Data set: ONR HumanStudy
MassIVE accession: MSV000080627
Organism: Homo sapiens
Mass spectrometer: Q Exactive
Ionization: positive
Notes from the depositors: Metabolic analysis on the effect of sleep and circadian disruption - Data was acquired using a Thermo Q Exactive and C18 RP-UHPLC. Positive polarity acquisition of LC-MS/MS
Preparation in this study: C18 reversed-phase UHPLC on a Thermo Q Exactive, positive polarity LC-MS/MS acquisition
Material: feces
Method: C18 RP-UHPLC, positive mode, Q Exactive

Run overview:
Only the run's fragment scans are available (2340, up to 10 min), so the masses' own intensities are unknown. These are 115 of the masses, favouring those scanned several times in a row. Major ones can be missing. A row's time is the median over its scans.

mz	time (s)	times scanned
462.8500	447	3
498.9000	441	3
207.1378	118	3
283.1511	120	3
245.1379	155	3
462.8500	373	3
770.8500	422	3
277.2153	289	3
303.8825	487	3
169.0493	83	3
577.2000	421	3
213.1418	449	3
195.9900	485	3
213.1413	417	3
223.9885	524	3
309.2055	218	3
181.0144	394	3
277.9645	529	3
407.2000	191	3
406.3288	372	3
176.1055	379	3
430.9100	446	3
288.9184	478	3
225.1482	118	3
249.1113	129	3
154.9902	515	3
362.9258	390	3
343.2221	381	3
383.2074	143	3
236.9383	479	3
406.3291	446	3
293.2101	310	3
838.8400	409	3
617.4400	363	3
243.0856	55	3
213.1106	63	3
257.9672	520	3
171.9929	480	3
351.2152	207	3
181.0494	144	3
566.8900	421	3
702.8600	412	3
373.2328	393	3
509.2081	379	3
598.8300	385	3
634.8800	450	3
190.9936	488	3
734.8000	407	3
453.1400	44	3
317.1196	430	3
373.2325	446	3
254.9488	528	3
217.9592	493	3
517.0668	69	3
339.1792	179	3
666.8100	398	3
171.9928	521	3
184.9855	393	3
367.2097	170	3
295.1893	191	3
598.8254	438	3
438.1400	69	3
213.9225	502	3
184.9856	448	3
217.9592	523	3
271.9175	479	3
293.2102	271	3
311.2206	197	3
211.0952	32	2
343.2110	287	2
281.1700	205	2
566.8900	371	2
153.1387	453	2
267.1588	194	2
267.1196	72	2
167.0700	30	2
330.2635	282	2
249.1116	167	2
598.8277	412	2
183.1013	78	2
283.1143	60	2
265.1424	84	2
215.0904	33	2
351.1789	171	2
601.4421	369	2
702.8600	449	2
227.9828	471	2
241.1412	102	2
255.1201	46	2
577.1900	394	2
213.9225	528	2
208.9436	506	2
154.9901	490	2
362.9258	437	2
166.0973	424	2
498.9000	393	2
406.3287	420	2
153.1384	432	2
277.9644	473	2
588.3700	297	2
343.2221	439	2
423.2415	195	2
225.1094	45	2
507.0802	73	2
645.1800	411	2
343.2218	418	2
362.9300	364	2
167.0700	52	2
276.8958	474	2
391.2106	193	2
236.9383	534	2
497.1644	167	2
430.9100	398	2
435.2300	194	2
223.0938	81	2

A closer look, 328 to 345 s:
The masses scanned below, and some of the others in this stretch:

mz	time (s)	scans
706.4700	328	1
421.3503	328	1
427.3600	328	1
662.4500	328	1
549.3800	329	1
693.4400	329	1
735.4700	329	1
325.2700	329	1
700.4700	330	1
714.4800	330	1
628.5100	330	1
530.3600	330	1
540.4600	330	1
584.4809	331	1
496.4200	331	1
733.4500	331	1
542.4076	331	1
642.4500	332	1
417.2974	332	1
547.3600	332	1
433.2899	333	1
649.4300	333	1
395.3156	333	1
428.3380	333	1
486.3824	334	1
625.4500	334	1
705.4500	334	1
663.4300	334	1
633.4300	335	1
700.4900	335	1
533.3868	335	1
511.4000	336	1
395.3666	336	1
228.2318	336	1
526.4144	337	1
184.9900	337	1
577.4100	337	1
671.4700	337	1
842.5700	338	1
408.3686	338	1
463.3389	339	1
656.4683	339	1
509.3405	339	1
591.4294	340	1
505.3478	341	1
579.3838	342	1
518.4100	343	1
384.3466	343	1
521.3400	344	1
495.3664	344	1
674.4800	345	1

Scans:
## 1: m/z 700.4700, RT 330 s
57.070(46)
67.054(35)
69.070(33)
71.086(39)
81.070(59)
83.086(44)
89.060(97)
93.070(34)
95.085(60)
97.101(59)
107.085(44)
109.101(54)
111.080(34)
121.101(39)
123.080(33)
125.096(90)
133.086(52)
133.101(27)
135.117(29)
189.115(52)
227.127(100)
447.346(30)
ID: Small ions: 135.117 C10H15+, 133.101 C10H13+, 109.101 C8H13+, 107.085 C8H11+, 97.101 C7H13+, 95.085 C7H11+, 93.070 C7H9+, 89.060 C4H9O2+, 83.086 C6H11+, 81.070 C6H9+, 71.086 C5H11+, 69.070 C5H9+, 67.054 C5H7+, 57.070 C4H9+. Commonly read as 89.060 (polyethylene glycol unit), though other structures fit.

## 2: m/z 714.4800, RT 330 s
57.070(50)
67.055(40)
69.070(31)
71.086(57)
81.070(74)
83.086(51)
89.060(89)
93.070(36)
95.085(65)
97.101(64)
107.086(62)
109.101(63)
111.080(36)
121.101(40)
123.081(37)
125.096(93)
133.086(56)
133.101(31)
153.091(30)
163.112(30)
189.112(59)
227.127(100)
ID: Small ions: 133.101 C10H13+, 109.101 C8H13+, 107.086 C8H11+, 97.101 C7H13+, 95.085 C7H11+, 93.070 C7H9+, 89.060 C4H9O2+, 83.086 C6H11+, 81.070 C6H9+, 71.086 C5H11+, 69.070 C5H9+, 67.055 C5H7+, 57.070 C4H9+. Commonly read as 89.060 (polyethylene glycol unit), though other structures fit.

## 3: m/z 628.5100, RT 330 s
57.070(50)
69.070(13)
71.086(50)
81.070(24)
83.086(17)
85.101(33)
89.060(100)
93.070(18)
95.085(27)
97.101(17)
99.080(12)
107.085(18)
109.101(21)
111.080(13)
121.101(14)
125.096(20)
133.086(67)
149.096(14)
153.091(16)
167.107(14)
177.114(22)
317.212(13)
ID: Small ions: 109.101 C8H13+, 107.085 C8H11+, 97.101 C7H13+, 95.085 C7H11+, 93.070 C7H9+, 89.060 C4H9O2+, 85.101 C6H13+, 83.086 C6H11+, 81.070 C6H9+, 71.086 C5H11+, 69.070 C5H9+, 57.070 C4H9+. Commonly read as 89.060 (polyethylene glycol unit), though other structures fit.

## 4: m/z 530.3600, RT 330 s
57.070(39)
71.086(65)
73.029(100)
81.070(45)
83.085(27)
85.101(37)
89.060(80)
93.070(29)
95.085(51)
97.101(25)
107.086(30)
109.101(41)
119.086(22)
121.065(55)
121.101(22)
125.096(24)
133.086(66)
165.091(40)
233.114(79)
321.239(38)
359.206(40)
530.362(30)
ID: Small ions: 119.086 C9H11+, 109.101 C8H13+, 107.086 C8H11+, 97.101 C7H13+, 95.085 C7H11+, 93.070 C7H9+, 89.060 C4H9O2+, 85.101 C6H13+, 83.085 C6H11+, 81.070 C6H9+, 73.029 C3H5O2+, 71.086 C5H11+, 57.070 C4H9+. Commonly read as 89.060 (polyethylene glycol unit), though other structures fit.

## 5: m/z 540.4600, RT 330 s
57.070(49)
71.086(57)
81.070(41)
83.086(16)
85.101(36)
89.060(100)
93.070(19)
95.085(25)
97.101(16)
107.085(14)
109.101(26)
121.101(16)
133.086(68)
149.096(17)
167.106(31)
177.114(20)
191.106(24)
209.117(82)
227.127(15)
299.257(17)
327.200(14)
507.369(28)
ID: Small ions: 109.101 C8H13+, 107.085 C8H11+, 97.101 C7H13+, 95.085 C7H11+, 93.070 C7H9+, 89.060 C4H9O2+, 85.101 C6H13+, 83.086 C6H11+, 81.070 C6H9+, 71.086 C5H11+, 57.070 C4H9+. Commonly read as 89.060 (polyethylene glycol unit), though other structures fit.

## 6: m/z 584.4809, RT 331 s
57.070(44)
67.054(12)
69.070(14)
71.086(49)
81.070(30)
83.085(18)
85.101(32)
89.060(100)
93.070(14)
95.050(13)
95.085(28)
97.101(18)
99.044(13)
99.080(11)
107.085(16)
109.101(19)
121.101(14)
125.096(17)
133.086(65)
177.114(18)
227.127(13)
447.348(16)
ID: Small ions: 109.101 C8H13+, 107.085 C8H11+, 97.101 C7H13+, 95.085 C7H11+, 93.070 C7H9+, 89.060 C4H9O2+, 85.101 C6H13+, 83.085 C6H11+, 81.070 C6H9+, 71.086 C5H11+, 69.070 C5H9+, 67.054 C5H7+, 57.070 C4H9+. Commonly read as 89.060 (polyethylene glycol unit), though other structures fit.

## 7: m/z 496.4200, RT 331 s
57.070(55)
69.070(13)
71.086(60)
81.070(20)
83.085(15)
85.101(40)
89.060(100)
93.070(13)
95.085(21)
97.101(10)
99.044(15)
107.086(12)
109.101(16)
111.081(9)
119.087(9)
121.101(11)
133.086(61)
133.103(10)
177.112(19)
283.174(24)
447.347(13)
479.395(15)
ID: [M+NH4]+ of C26H54O7; a weak lead is 3,6,9,12,15,18-Hexaoxadotriacontan-1-ol, CCCCCCCCCCCCCCOCCOCCOCCOCCOCCOCCO or something close to it. Confidence 0.64. Likely class: Organooxygen compounds.
Peak formulas, by exact mass: 57.070 C4H9+ | 69.070 C5H9+ | 71.086 C5H11+ | 81.070 C6H9+ | 83.085 C6H11+ | 85.101 C6H13+ | 93.070 C7H9+ | 95.085 C7H11+ | 97.101 C7H13+ | 99.044 C5H7O2+ | 107.086 C8H11+ | 109.101 C8H13+ | 111.081 C7H11O+ | 119.087 C9H11+ | 283.174 C12H27O7+ | 479.395 C26H55O7+ loss of NH3

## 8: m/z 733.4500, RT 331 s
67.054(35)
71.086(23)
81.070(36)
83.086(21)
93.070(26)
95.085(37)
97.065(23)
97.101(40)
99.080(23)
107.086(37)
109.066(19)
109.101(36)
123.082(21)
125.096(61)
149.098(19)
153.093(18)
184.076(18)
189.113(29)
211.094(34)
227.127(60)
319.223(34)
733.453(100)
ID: Ion formula probably C39H66NaO11+.
Peak formulas, by exact mass: 67.054 C5H7+ | 71.086 C5H11+ | 81.070 C6H9+ | 83.086 C6H11+ | 93.070 C7H9+ | 95.085 C7H11+ | 97.065 C6H9O+ | 97.101 C7H13+ | 99.080 C6H11O+ | 107.086 C8H11+ | 109.066 C7H9O+ | 109.101 C8H13+ | 189.113 C9H17O4+ | 211.094 C9H16NaO4+ | 227.127 C12H19O4+ | 319.223 C18H32NaO3+ | 733.453 precursor

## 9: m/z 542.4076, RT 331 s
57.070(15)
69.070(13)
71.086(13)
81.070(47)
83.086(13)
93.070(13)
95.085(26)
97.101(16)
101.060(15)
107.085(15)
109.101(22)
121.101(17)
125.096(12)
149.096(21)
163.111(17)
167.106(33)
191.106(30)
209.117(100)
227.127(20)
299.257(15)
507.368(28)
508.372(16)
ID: Ion formula probably C30H56NO7+. This spectrum alone may not be enough to confirm it. Confidence 0.57.
Candidates for C30H52O7 [M+NH4]+, with the chance of each: C=C(C)C(=O)OCCOCCOCCOCCOC(=O)CCCCCCCC=CCC=CCCCCC (in silico) 0.11 | other 0.89
Peak formulas, by exact mass: 57.070 C4H9+ | 69.070 C5H9+ | 71.086 C5H11+ | 81.070 C6H9+ | 83.086 C6H11+ | 93.070 C7H9+ | 95.085 C7H11+ | 97.101 C7H13+ | 101.060 C5H9O2+ | 107.085 C8H11+ | 109.101 C8H13+ | 163.111 C11H15O+ | 167.106 C10H15O2+ | 191.106 C12H15O2+ | 209.117 C12H17O3+ | 227.127 C12H19O4+ | 299.257 C18H35O3+ | 507.368 C30H51O6+ loss of H2O + NH3

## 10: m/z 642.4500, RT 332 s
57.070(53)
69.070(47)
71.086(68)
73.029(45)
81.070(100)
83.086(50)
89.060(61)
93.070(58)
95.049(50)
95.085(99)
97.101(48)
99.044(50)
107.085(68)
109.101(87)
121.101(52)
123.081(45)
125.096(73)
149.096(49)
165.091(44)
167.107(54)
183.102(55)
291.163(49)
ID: Small ions: 109.101 C8H13+, 107.085 C8H11+, 97.101 C7H13+, 95.085 C7H11+, 93.070 C7H9+, 89.060 C4H9O2+, 83.086 C6H11+, 81.070 C6H9+, 73.029 C3H5O2+, 71.086 C5H11+, 69.070 C5H9+, 57.070 C4H9+. Commonly read as 89.060 (polyethylene glycol unit), though other structures fit. Ranked ion formulas (unconfirmed): C35H65NO7P+ 0.23.

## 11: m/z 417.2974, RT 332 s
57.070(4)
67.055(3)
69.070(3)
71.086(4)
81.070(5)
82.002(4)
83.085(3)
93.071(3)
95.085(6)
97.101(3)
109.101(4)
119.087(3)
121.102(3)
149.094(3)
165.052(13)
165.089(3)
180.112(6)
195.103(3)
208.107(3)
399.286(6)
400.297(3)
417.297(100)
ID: Ion formula probably C24H42NaO4+. Confidence 0.63.
Peak formulas, by exact mass: 57.070 C4H9+ | 67.055 C5H7+ | 69.070 C5H9+ | 71.086 C5H11+ | 81.070 C6H9+ | 83.085 C6H11+ | 93.071 C7H9+ | 95.085 C7H11+ | 97.101 C7H13+ | 109.101 C8H13+ | 119.087 C9H11+ | 165.052 C7H10NaO3+ | 165.089 C8H14NaO2+ | 195.103 C11H15O3+ | 399.286 C24H40NaO3+ loss of H2O | 417.297 precursor

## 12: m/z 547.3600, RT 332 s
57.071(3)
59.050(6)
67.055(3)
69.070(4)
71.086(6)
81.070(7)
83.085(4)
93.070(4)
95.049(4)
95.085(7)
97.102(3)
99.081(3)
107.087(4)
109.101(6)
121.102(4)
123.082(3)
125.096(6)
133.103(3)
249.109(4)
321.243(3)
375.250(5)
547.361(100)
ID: Likely formula C30H52O7 ([M+Na]+, ion C30H52NaO7+). Confidence 0.74.
Peak formulas, by exact mass: 57.071 C4H9+ | 59.050 C3H7O+ | 67.055 C5H7+ | 69.070 C5H9+ | 71.086 C5H11+ | 81.070 C6H9+ | 83.085 C6H11+ | 93.070 C7H9+ | 95.049 C6H7O+ | 95.085 C7H11+ | 97.102 C7H13+ | 99.081 C6H11O+ | 107.087 C8H11+ | 109.101 C8H13+ | 249.109 C12H18NaO4+ | 321.243 C20H33O3+ | 547.361 precursor

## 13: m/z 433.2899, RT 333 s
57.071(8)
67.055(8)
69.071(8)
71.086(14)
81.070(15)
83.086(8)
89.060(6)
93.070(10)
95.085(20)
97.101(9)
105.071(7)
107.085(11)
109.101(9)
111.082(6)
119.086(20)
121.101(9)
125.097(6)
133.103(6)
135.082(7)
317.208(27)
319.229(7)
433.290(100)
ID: Likely formula C24H42O5 ([M+Na]+, ion C24H42NaO5+). Confidence 0.76.
Peak formulas, by exact mass: 57.071 C4H9+ | 67.055 C5H7+ | 69.071 C5H9+ | 71.086 C5H11+ | 81.070 C6H9+ | 83.086 C6H11+ | 93.070 C7H9+ | 95.085 C7H11+ | 97.101 C7H13+ | 105.071 C8H9+ | 107.085 C8H11+ | 109.101 C8H13+ | 111.082 C7H11O+ | 119.086 C9H11+ | 317.208 C18H30NaO3+ | 319.229 C20H31O3+ | 433.290 precursor

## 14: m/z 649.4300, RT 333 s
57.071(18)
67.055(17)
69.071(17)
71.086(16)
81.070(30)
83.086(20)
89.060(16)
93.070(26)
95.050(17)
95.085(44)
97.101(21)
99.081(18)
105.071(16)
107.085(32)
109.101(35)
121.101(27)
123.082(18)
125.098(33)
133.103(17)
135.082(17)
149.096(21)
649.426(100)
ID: Likely formula C32H66O10 ([M+K]+, ion C32H66KO10+). This ion alone may not settle the call. Confidence 0.72.
Peak formulas, by exact mass: 57.071 C4H9+ | 67.055 C5H7+ | 69.071 C5H9+ | 71.086 C5H11+ | 81.070 C6H9+ | 83.086 C6H11+ | 89.060 C4H9O2+ | 93.070 C7H9+ | 95.050 C6H7O+ | 95.085 C7H11+ | 97.101 C7H13+ | 99.081 C6H11O+ | 105.071 C8H9+ | 107.085 C8H11+ | 109.101 C8H13+ | 649.426 precursor

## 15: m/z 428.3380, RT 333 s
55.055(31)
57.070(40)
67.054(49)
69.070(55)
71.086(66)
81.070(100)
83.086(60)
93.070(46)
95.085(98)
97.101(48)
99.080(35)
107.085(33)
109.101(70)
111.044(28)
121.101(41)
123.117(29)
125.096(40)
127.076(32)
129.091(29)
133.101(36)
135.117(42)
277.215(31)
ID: Ion formula C24H46NO5+; adduct and structure open. Confidence 0.98.
Peak formulas, by exact mass: 55.055 C4H7+ | 57.070 C4H9+ | 67.054 C5H7+ | 69.070 C5H9+ | 71.086 C5H11+ | 81.070 C6H9+ | 83.086 C6H11+ | 93.070 C7H9+ | 95.085 C7H11+ | 97.101 C7H13+ | 99.080 C6H11O+ | 107.085 C8H11+ | 109.101 C8H13+ | 111.044 C6H7O2+ | 123.117 C9H15+ | 127.076 C7H11O2+ | 129.091 C7H13O2+ | 133.101 C10H13+ | 135.117 C10H15+

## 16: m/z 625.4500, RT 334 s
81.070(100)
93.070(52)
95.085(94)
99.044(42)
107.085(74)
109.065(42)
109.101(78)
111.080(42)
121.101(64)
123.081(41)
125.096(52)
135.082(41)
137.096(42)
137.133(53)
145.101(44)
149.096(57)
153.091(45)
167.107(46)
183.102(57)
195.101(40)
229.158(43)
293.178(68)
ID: Ion formula C32H65O11+; adduct and structure open. This ion alone may not settle the call. Confidence 0.91.
Peak formulas, by exact mass: 81.070 C6H9+ | 93.070 C7H9+ | 95.085 C7H11+ | 99.044 C5H7O2+ | 107.085 C8H11+ | 109.065 C7H9O+ | 109.101 C8H13+ | 111.080 C7H11O+ | 137.096 C9H13O+ | 137.133 C10H17+ | 145.101 C11H13+ | 153.091 C9H13O2+ | 167.107 C10H15O2+ | 183.102 C10H15O3+ | 195.101 C11H15O3+ | 229.158 C16H21O+

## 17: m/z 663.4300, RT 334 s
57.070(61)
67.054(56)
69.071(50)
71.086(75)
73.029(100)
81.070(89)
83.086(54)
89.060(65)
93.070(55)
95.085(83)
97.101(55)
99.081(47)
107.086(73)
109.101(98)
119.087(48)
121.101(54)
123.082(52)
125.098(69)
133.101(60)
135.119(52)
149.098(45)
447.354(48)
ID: Small ions: 133.101 C10H13+, 109.101 C8H13+, 107.086 C8H11+, 99.081 C6H11O+, 97.101 C7H13+, 95.085 C7H11+, 93.070 C7H9+, 89.060 C4H9O2+, 83.086 C6H11+, 81.070 C6H9+, 73.029 C3H5O2+, 71.086 C5H11+, 69.071 C5H9+, 67.054 C5H7+, 57.070 C4H9+. Commonly read as 89.060 (polyethylene glycol unit), though other structures fit.

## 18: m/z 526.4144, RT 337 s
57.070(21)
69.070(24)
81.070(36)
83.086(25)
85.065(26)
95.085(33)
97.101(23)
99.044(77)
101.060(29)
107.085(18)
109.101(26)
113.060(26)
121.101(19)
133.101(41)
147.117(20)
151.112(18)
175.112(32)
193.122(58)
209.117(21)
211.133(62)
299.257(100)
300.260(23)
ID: Likely formula C30H52O6 ([M+NH4]+, ion C30H56NO6+). Confidence 0.90.
Peak formulas, by exact mass: 57.070 C4H9+ | 69.070 C5H9+ | 81.070 C6H9+ | 83.086 C6H11+ | 85.065 C5H9O+ | 95.085 C7H11+ | 97.101 C7H13+ | 99.044 C5H7O2+ | 101.060 C5H9O2+ | 107.085 C8H11+ | 109.101 C8H13+ | 113.060 C6H9O2+ | 133.101 C10H13+ | 147.117 C11H15+ | 151.112 C10H15O+ | 175.112 C12H15O+ | 193.122 C12H17O2+ | 209.117 C12H17O3+ | 211.133 C12H19O3+ | 299.257 C18H35O3+

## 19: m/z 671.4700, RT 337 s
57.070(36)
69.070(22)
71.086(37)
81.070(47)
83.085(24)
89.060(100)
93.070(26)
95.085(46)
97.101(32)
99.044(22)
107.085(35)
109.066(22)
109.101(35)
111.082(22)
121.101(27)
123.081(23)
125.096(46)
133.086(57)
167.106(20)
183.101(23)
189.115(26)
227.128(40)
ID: Ion formula probably C37H67O10+.
Peak formulas, by exact mass: 57.070 C4H9+ | 69.070 C5H9+ | 71.086 C5H11+ | 81.070 C6H9+ | 83.085 C6H11+ | 93.070 C7H9+ | 95.085 C7H11+ | 97.101 C7H13+ | 99.044 C5H7O2+ | 107.085 C8H11+ | 109.066 C7H9O+ | 109.101 C8H13+ | 111.082 C7H11O+ | 167.106 C10H15O2+ | 183.101 C10H15O3+ | 227.128 C12H19O4+

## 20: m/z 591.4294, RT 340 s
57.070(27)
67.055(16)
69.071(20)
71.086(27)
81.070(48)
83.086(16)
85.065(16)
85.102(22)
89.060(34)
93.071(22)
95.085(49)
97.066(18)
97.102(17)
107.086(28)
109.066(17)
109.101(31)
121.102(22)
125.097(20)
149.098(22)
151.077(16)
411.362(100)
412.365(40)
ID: Likely formula C35H58O7 ([M+H]+, ion C35H59O7+). Confidence 0.74.
Candidates for C35H58O7 [M+H]+, with the chance of each: CCC(CCC(C)C1CCC2C3C(=O)C=C4CC(OC5OC(CO)C(O)C(O)C5O)CCC4(C)C3CCC12C)C(C)C 0.26 | other 0.74
Peak formulas, by exact mass: 57.070 C4H9+ | 67.055 C5H7+ | 69.071 C5H9+ | 71.086 C5H11+ | 81.070 C6H9+ | 83.086 C6H11+ | 85.065 C5H9O+ | 85.102 C6H13+ | 93.071 C7H9+ | 95.085 C7H11+ | 97.066 C6H9O+ | 97.102 C7H13+ | 107.086 C8H11+ | 109.066 C7H9O+ | 109.101 C8H13+ | 411.362 C29H47O+

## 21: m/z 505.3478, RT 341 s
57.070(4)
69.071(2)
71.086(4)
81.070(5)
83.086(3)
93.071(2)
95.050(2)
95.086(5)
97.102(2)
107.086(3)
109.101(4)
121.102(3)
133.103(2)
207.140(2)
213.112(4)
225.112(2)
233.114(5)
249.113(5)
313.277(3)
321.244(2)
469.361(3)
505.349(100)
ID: Likely formula C28H50O6 ([M+Na]+, ion C28H50NaO6+). Confidence 0.88.
Peak formulas, by exact mass: 57.070 C4H9+ | 69.071 C5H9+ | 71.086 C5H11+ | 81.070 C6H9+ | 83.086 C6H11+ | 93.071 C7H9+ | 95.050 C6H7O+ | 95.086 C7H11+ | 97.102 C7H13+ | 107.086 C8H11+ | 109.101 C8H13+ | 207.140 C13H19O2+ | 213.112 C11H17O4+ | 225.112 C12H17O4+ | 233.114 C12H18NaO3+ | 249.113 C14H17O4+ | 321.244 C20H33O3+ | 505.349 precursor

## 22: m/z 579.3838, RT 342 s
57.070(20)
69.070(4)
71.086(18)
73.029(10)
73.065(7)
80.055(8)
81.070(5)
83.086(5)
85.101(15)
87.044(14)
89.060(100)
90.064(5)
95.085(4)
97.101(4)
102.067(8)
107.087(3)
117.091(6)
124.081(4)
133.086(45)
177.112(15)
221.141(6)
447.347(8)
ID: Likely formula C31H56O8 ([M+Na]+, ion C31H56NaO8+). This scan alone may not settle the call. Confidence 0.78.
Peak formulas, by exact mass: 57.070 C4H9+ | 71.086 C5H11+ | 73.029 C3H5O2+ | 73.065 C4H9O+ | 81.070 C6H9+ | 83.086 C6H11+ | 85.101 C6H13+ | 87.044 C4H7O2+ | 95.085 C7H11+ | 117.091 C6H13O2+

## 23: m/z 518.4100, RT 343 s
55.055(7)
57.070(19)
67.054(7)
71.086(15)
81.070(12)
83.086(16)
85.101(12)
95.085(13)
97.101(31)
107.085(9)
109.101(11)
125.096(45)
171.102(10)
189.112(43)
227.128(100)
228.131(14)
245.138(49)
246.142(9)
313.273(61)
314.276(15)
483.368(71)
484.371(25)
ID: Ion formula probably C28H56NO7+.
Peak formulas, by exact mass: 55.055 C4H7+ | 57.070 C4H9+ | 67.054 C5H7+ | 71.086 C5H11+ | 81.070 C6H9+ | 83.086 C6H11+ | 85.101 C6H13+ | 95.085 C7H11+ | 97.101 C7H13+ | 107.085 C8H11+ | 109.101 C8H13+ | 171.102 C9H15O3+ | 189.112 C9H17O4+ | 227.128 C12H19O4+ | 245.138 C12H21O5+ | 313.273 C19H37O3+ | 483.368 C28H51O6+ loss of H2O + NH3

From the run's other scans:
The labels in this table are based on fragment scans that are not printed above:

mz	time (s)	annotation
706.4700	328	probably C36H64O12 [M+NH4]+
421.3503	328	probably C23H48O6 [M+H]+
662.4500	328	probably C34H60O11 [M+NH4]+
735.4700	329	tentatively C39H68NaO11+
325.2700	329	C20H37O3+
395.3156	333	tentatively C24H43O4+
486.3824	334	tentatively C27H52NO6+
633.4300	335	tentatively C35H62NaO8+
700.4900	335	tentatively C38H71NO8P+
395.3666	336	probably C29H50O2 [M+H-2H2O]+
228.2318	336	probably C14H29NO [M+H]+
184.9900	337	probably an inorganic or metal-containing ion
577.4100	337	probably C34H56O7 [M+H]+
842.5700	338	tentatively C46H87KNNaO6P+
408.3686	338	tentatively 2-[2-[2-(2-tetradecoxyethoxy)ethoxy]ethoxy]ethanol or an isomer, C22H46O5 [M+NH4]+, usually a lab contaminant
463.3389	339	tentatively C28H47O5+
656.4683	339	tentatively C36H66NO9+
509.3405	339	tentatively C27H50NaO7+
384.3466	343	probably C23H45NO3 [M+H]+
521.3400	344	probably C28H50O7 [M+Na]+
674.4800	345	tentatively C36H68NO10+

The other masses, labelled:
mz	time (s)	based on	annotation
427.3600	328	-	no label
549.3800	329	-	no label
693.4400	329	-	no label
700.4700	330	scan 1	no label
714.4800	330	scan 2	no label
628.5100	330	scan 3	no label
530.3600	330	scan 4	no label
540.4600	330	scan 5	no label
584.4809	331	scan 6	no label
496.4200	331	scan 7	tentatively 3,6,9,12,15,18-Hexaoxadotriacontan-1-ol or an isomer, C26H54O7 [M+NH4]+, usually a lab contaminant
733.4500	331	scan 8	tentatively C39H66NaO11+
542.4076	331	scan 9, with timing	probably [M+NH4]+ of the molecule that gives 547.3600 (C30H52O7)
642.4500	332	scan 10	no label
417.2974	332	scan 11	tentatively C24H42NaO4+
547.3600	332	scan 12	probably C30H52O7 [M+Na]+
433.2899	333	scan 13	probably C24H42O5 [M+Na]+
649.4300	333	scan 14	probably C32H66O10 [M+K]+
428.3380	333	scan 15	C24H46NO5+
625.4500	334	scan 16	probably C32H65O11+
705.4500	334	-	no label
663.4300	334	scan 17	no label
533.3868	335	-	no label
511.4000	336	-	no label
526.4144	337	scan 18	probably C30H52O6 [M+NH4]+
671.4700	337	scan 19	tentatively C37H67O10+
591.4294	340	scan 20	probably C35H58O7 [M+H]+
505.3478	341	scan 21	probably C28H50O6 [M+Na]+
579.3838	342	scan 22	probably C31H56O8 [M+Na]+
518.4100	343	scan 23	tentatively C28H56NO7+
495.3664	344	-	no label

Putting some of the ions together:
- At 332 s, 2 masses probably come from one molecule, C30H52O7: 547.3600 [M+Na]+ and 542.4076 [M+NH4]+.